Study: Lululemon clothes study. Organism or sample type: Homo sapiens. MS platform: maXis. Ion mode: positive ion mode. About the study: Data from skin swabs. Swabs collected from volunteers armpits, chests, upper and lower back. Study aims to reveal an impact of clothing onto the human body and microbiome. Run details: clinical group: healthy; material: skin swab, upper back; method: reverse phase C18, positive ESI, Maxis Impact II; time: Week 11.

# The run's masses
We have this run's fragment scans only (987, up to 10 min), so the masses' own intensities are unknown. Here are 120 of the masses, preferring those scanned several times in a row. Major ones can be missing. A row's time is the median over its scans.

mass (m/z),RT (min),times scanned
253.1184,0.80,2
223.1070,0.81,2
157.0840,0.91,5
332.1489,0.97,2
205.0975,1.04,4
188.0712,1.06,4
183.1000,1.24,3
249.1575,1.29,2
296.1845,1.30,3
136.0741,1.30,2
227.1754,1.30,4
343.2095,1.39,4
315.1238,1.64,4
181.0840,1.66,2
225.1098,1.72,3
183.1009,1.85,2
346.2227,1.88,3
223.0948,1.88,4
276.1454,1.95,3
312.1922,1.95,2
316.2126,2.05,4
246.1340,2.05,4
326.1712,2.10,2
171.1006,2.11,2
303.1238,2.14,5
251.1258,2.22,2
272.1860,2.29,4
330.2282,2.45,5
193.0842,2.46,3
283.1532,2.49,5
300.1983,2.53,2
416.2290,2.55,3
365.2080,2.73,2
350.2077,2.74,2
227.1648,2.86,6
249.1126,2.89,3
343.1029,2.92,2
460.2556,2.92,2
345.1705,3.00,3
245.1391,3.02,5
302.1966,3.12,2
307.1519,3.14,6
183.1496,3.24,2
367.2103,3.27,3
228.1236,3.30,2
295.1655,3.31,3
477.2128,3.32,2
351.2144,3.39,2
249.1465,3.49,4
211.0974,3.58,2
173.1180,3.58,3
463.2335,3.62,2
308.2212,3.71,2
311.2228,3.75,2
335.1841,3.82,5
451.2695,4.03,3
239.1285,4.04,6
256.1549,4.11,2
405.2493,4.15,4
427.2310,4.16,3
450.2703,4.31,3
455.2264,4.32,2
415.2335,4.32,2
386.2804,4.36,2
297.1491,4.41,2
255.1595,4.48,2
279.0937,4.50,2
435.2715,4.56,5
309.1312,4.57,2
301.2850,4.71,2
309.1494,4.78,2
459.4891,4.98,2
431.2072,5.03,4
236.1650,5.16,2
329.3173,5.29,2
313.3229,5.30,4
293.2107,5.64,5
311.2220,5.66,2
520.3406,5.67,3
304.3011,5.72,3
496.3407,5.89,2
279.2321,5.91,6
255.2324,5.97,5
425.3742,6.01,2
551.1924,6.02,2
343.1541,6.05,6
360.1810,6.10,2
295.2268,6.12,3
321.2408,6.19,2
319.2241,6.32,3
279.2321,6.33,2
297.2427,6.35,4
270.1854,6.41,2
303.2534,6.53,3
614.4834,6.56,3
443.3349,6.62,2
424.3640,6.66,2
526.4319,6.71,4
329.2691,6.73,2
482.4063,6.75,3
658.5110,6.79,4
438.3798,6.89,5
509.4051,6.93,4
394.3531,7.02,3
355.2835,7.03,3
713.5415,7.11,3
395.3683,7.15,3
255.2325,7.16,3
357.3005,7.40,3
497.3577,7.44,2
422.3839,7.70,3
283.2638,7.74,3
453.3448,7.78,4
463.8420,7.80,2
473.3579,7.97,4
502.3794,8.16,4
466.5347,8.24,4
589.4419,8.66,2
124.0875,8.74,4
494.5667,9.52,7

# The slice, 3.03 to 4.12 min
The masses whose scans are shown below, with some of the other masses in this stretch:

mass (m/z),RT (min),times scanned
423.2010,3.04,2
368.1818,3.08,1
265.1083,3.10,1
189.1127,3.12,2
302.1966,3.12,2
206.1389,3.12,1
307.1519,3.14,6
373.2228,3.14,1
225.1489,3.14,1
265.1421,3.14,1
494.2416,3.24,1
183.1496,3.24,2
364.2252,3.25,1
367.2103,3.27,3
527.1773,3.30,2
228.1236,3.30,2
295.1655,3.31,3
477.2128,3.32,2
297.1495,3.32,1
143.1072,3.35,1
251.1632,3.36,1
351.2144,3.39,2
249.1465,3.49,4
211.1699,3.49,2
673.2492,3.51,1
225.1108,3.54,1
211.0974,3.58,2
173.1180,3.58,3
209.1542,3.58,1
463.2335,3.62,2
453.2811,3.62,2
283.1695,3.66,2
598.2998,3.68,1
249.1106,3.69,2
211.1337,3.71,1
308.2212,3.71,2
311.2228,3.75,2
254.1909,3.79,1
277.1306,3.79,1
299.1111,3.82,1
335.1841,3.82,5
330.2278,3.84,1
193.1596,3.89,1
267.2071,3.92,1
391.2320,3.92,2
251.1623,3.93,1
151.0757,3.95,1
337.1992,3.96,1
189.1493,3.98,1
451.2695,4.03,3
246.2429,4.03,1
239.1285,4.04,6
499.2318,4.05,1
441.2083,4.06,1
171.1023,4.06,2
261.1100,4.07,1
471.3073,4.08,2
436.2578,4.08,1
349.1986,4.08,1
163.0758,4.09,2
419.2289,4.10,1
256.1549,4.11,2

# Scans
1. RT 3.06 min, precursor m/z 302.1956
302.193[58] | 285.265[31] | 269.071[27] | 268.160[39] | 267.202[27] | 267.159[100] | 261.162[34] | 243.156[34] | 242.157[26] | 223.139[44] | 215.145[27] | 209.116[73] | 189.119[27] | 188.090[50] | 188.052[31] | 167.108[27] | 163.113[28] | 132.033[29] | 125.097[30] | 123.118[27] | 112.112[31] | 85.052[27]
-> Tentative composition C15H28NO5+.

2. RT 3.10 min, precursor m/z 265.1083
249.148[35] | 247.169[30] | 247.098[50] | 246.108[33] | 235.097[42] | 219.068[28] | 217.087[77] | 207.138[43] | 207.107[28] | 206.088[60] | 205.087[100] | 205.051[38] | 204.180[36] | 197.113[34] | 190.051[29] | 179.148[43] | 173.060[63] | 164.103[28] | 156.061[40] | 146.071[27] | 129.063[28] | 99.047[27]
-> Tentative composition C14H17O5+. Some main peaks are unassigned, so the spectrum may be mixed.

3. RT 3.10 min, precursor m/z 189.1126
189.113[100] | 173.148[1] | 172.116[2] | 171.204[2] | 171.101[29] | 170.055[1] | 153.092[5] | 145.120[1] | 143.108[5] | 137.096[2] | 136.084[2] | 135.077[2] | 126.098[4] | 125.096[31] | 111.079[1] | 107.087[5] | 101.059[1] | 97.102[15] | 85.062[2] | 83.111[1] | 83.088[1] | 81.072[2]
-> [M+H]+, C9H16O4, O=C(O)CCCCCCCC(=O)O, Azelaic acid [level 2]. (Lipids and lipid-like molecules / Fatty Acyls).
Assigned peaks: 189.113 C9H17O4+ precursor | 171.101 C9H15O3+ (H2O lost) | 153.092 C9H13O2+ (2 H2O lost) | 143.108 C8H15O2+ (CH2O2 lost) | 125.096 C8H13O+ (CH2O2 + H2O lost) | 107.087 C8H11+ | 97.102 C7H13+ (C2H4O4 lost)

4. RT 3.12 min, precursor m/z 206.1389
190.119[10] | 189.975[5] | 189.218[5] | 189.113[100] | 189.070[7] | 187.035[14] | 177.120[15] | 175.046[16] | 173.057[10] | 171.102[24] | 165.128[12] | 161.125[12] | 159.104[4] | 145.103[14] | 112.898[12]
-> Appears at about the same time as scan 3, and together they fit one molecule, C9H16O4, as [M+H]+ there and [M+NH4]+ here. Likely Azelaic acid, O=C(O)CCCCCCCC(=O)O (C9H16O4, [M+NH4]+). Likely class: Fatty Acyls. A better scan would help confirm this.
Assigned peaks: 189.113 C9H17O4+ (NH3 lost) | 171.102 C9H15O3+ (H2O + NH3 lost)
Chance of each structure for C9H16O4 [M+NH4]+: Azelaic acid, O=C(O)CCCCCCCC(=O)O (80%) | something else (20%)

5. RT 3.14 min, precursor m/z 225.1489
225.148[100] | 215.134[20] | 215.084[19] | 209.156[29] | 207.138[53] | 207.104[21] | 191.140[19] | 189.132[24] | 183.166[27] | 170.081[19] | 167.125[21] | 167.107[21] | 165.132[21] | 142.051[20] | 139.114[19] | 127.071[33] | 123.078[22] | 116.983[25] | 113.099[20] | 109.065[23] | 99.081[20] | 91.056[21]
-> Tentative composition C13H21O3+. Some main peaks are unassigned, so the spectrum may be mixed.

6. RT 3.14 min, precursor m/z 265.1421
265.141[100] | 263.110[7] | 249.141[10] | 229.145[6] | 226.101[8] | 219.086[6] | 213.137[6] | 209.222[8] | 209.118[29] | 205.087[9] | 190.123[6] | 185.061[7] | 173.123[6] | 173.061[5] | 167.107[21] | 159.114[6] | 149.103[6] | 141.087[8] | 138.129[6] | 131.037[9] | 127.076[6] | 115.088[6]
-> Small ions: 115.088 C5H11N2O+.

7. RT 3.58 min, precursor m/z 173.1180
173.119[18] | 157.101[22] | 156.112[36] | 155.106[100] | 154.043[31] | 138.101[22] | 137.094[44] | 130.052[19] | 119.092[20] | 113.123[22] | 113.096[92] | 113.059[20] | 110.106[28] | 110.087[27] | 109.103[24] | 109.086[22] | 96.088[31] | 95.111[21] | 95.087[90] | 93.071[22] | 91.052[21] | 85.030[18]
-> Ion C9H17O3+, likely [M+H]+ of C9H16O3; structure open. A better scan would help confirm this.
Assigned peaks: 173.119 C9H17O3+ precursor | 155.106 C9H15O2+ (H2O lost) | 137.094 C9H13O+ (2 H2O lost) | 113.096 C7H13O+ (C2H4O2 lost) | 113.059 C6H9O2+ (C3H8O lost) | 109.103 C8H13+ (CH2O2 + H2O lost) | 95.087 C7H11+ (C2H6O3 lost) | 93.071 C7H9+ | 85.030 C4H5O2+ (C5H12O lost)
Chance of each structure for C9H16O3 [M+H]+: 4-oxononanoic acid, CCCCCC(=O)CCC(=O)O (18%) | 6-(2-hydroxybutyl)oxan-2-one, CCC(O)CC1CCCC(=O)O1 (5%) | something else (77%)

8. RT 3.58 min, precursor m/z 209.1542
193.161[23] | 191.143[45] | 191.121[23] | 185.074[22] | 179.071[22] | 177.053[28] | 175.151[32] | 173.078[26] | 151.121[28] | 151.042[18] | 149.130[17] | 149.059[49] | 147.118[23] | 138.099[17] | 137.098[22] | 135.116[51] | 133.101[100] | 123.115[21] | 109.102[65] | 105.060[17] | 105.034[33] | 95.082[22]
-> Composition C13H21O2+; not identified further. Some main peaks are unassigned, so the spectrum may be mixed.

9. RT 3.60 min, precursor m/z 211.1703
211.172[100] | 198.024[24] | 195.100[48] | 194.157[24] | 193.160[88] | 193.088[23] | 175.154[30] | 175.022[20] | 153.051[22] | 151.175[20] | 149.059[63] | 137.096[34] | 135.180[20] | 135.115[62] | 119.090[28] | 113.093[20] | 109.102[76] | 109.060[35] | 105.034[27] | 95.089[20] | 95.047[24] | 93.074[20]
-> Tentative composition C13H23O2+. Some main peaks are unassigned, so the spectrum may be mixed.

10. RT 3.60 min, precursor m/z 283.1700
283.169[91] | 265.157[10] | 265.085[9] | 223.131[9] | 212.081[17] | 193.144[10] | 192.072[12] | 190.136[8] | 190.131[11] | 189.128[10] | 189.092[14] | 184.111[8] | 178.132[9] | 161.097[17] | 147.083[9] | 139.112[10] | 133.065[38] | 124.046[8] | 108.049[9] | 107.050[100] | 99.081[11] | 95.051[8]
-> Tentative composition C19H23O2+.
Assigned peaks: 283.169 C19H23O2+ precursor | 265.157 C19H21O+ (H2O lost) | 189.128 C13H17O+ (C6H6O lost) | 189.092 C12H13O2+ (C7H10 lost) | 161.097 C11H13O+ (C8H10O lost) | 139.112 C9H15O+ (C10H8O lost) | 133.065 C9H9O+ (C10H14O lost) | 107.050 C7H7O+ (C12H16O lost) | 99.081 C6H11O+ (C13H12O lost)

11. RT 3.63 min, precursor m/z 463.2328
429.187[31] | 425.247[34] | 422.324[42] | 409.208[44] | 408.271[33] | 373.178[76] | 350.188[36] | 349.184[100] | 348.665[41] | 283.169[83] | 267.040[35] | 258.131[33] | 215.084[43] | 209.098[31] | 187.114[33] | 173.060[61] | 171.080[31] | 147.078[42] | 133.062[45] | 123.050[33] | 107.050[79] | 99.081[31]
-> [M+H]+ of C25H34O8; a weak lead is OCC1OC(OC(CCCCc2ccc(O)cc2)CCc2ccc(O)cc2)C(O)C(O)C1O or something close to it. A better scan would help confirm this.
Assigned peaks: 429.187 C24H29O7+ | 373.178 C25H25O3+ | 349.184 C16H29O8+ (C9H6 lost) | 283.169 C19H23O2+ (C6H12O6 lost) | 215.084 C17H11+ | 209.098 C15H13O+ | 173.060 C11H9O2+ | 171.080 C12H11O+ | 107.050 C7H7O+ | 99.081 C6H11O+
Chance of each structure for C25H34O8 [M+H]+: OCC1OC(OC(CCCCc2ccc(O)cc2)CCc2ccc(O)cc2)C(O)C(O)C1O (22%) | something else (78%)

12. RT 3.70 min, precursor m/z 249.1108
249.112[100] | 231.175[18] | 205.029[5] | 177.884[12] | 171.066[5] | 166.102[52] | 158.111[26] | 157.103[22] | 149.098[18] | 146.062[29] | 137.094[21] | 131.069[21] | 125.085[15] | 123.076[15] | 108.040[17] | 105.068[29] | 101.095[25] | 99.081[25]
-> Tentative composition C12H18NaO4+. This ion alone may not settle the call.
Assigned peaks: 249.112 C12H18NaO4+ precursor | 171.066 C8H11O4+ (C4H7Na lost) | 157.103 C12H13+ | 149.098 C10H13O+ (C2H5NaO3 lost) | 137.094 C7H14NaO+ (C5H4O3 lost) | 131.069 C6H11O3+ (C6H7NaO lost) | 101.095 C6H13O+ (C6H5NaO3 lost) | 99.081 C6H11O+ (C6H7NaO3 lost)

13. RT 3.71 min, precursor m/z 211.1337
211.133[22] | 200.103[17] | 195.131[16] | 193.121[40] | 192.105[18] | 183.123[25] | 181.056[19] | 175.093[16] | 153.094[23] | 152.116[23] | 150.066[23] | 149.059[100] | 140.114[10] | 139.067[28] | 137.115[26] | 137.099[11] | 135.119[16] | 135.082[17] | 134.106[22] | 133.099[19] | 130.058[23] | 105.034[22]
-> Tentative composition C12H19O3+.

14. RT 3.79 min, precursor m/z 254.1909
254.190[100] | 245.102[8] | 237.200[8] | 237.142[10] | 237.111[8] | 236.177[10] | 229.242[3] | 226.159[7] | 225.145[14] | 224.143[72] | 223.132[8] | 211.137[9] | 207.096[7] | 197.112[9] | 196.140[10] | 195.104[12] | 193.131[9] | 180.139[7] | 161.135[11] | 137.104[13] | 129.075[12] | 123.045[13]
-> Tentative composition C18H24N+. A better scan would help confirm this.

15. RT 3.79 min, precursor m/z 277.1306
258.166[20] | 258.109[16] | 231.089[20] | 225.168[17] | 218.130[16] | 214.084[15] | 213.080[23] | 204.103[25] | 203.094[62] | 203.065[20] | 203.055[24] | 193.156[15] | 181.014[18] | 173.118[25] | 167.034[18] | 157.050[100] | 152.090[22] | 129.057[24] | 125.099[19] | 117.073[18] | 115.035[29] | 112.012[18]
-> [M+H]+ of C12H20O7; best candidate, uncertain: Triethyl citrate, CCOC(=O)CC(O)(CC(=O)OCC)C(=O)OCC. Some main peaks are unassigned, so the spectrum may be mixed.

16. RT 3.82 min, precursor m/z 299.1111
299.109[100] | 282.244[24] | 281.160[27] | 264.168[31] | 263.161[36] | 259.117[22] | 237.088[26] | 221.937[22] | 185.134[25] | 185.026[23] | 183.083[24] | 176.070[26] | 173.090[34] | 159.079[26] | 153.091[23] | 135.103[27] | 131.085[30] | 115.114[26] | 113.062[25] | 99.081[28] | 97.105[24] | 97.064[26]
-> Appears at about the same time as scan 15, and the two masses fit one molecule, C12H20O7, as [M+H]+ there and [M+Na]+ here. So this ion is probably C12H20NaO7+.

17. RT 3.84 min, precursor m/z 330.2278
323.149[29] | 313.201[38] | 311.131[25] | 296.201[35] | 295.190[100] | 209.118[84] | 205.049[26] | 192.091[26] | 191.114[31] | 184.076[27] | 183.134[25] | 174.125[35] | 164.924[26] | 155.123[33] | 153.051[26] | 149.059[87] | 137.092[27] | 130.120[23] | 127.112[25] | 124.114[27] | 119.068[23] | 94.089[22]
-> Tentative composition C17H32NO5+. A better scan would help confirm this. Some main peaks are unassigned, so the spectrum may be mixed.

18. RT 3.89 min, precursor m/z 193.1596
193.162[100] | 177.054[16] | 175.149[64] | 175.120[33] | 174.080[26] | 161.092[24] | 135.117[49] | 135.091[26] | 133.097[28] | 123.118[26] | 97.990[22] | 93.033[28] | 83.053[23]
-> Losses from the precursor: H2O to 175.149. Small ions: 135.117 C10H15+, 123.118 C9H15+.

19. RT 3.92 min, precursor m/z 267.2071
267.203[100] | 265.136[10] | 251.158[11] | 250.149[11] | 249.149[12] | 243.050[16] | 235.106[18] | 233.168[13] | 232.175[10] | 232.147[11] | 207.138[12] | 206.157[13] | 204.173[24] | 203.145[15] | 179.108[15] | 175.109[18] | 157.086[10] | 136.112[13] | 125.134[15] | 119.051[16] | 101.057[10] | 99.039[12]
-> Small ions: 125.134 C9H17+.

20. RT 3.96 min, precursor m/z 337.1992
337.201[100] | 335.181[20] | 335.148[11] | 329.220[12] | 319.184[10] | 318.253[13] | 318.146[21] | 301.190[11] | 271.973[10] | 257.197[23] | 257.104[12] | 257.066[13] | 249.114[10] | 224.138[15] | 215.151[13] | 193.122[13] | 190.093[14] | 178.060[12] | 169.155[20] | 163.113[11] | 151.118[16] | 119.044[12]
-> Tentative composition C15H25N6O3+. A better scan would help confirm this.

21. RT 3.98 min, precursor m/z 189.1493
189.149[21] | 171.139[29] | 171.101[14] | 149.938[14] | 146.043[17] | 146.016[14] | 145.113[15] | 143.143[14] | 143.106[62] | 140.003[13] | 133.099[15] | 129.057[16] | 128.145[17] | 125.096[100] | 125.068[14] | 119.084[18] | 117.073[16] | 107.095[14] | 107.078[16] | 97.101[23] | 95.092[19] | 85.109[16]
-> Ion C10H21O3+, likely [M+H]+ of C10H20O3; structure open.

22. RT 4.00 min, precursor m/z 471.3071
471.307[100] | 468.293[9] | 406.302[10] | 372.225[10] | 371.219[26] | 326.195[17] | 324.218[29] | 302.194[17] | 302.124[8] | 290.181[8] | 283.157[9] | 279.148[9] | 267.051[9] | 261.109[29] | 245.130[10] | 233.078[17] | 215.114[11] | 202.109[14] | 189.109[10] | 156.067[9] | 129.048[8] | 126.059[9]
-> Tentative formulas, best first: C24H43N2O7+, score 0.16.

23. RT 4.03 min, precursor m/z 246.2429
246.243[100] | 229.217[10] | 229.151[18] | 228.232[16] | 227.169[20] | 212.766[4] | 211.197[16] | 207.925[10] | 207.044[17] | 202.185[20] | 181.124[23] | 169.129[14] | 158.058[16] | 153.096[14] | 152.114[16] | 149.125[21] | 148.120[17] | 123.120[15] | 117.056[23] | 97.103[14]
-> Tentative composition C14H32NO2+. A better scan would help confirm this. Some main peaks are unassigned, so the spectrum may be mixed.

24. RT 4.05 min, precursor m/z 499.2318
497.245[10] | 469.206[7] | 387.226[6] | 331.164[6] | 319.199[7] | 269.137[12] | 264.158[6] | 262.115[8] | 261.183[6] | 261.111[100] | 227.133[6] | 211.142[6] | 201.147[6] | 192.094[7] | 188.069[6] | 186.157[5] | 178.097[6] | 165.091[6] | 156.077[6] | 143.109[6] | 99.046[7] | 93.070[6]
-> Ion C26H36NaO8+, likely [2M+Na]+ of C13H18O4; structure open. This ion alone may not settle the call.
Assigned peaks: 387.226 C25H32NaO2+ (CH4O6 lost) | 331.164 C21H24NaO2+ (C5H12O6 lost) | 201.147 C11H21O3+ | 165.091 C10H13O2+ | 93.070 C7H9+

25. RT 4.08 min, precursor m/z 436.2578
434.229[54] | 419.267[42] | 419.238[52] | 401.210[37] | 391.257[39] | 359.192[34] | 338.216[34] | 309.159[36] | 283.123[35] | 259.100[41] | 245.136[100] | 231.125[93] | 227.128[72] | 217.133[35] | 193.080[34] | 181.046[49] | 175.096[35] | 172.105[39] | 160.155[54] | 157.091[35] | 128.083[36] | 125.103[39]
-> Tentative composition C20H38NO9+. A better scan would help confirm this.
Assigned peaks: 338.216 C15H32NO7+ (C5H6O2 lost) | 259.100 C8H19O9+ (C12H19N lost) | 245.136 C12H21O5+ (C8H17NO4 lost) | 231.125 C11H19O5+ | 227.128 C12H19O4+ | 175.096 C8H15O4+

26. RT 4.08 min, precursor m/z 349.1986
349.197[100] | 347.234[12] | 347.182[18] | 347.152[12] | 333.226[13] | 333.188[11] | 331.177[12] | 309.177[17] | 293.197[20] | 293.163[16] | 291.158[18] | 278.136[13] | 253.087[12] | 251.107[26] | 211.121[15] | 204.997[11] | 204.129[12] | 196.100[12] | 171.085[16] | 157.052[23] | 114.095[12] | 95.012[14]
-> Tentative composition C20H29O5+. A better scan would help confirm this. Some main peaks are unassigned, so the spectrum may be mixed.

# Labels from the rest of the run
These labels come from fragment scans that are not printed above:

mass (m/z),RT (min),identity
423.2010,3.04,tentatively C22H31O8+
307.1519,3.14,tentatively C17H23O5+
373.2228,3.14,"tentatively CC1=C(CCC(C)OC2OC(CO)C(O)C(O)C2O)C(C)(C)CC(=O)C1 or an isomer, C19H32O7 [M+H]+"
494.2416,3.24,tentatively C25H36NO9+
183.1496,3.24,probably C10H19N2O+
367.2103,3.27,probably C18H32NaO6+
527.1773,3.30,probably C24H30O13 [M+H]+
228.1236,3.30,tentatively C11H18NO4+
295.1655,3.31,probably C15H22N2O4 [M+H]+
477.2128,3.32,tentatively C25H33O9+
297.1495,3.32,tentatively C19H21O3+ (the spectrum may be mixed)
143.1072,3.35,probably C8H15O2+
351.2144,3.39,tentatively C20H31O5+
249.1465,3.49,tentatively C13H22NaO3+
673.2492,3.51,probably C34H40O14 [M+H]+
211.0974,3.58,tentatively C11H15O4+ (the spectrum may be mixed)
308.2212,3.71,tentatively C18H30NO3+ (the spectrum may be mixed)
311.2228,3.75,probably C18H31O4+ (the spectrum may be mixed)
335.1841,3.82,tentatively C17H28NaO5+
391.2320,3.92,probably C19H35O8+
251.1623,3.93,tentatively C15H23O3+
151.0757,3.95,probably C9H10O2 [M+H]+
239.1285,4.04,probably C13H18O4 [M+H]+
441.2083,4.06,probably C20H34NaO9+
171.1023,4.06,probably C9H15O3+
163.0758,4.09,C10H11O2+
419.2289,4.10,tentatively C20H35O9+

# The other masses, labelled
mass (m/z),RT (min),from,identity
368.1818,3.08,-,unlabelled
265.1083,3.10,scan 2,tentatively C14H17O5+ (the spectrum may be mixed)
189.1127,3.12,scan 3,"putatively Azelaic acid, C9H16O4 [M+H]+"
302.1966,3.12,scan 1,tentatively C15H28NO5+
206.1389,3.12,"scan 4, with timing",probably [M+NH4]+ of the molecule that gives 189.1127 (putatively Azelaic acid)
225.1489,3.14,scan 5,tentatively C13H21O3+ (the spectrum may be mixed)
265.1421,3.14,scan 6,unlabelled
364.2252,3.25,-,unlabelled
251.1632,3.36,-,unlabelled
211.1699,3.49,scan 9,tentatively C13H23O2+ (the spectrum may be mixed)
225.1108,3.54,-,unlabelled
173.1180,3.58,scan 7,probably C9H16O3 [M+H]+
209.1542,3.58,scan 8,probably C13H21O2+ (the spectrum may be mixed)
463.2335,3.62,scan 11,"tentatively OCC1OC(OC(CCCCc2ccc(O)cc2)CCc2ccc(O)cc2)C(O)C(O)C1O or an isomer, C25H34O8 [M+H]+"
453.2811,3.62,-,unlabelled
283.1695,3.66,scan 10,tentatively C19H23O2+
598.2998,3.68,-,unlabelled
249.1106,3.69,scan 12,tentatively C12H18NaO4+
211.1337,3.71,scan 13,tentatively C12H19O3+
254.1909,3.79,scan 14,tentatively C18H24N+
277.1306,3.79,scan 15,"tentatively Triethyl citrate, C12H20O7 [M+H]+ (the spectrum may be mixed), usually a lab contaminant"
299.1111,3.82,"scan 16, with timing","probably [M+Na]+ of the molecule that gives 277.1306 (tentatively Triethyl citrate), usually a lab contaminant"
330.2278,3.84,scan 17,tentatively C17H32NO5+ (the spectrum may be mixed)
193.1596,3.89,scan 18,unlabelled
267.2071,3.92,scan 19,unlabelled
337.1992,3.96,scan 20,tentatively C15H25N6O3+
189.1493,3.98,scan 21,probably C10H20O3 [M+H]+
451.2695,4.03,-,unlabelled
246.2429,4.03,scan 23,tentatively C14H32NO2+ (the spectrum may be mixed)
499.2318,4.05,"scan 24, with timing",probably [2M+Na]+ of the molecule that gives 239.1285 (C13H18O4)
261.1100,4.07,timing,probably [M+Na]+ of the molecule that gives 239.1285 (C13H18O4)
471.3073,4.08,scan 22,unlabelled
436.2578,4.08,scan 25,tentatively C20H38NO9+
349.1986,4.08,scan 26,tentatively C20H29O5+ (the spectrum may be mixed)
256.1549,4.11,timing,probably [M+NH4]+ of the molecule that gives 239.1285 (C13H18O4)

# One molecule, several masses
- At 3.12 min, 2 masses probably come from one molecule, putatively Azelaic acid (C9H16O4): 189.1127 [M+H]+ and 206.1389 [M+NH4]+.
- At 3.79 min, 2 masses probably come from one molecule, tentatively Triethyl citrate (C12H20O7), usually a lab contaminant: 277.1306 [M+H]+ and 299.1111 [M+Na]+.
- At 4.04 min, 4 masses probably come from one molecule, C13H18O4: 239.1285 [M+H]+, 261.1100 [M+Na]+, 256.1549 [M+NH4]+ and 499.2318 [2M+Na]+.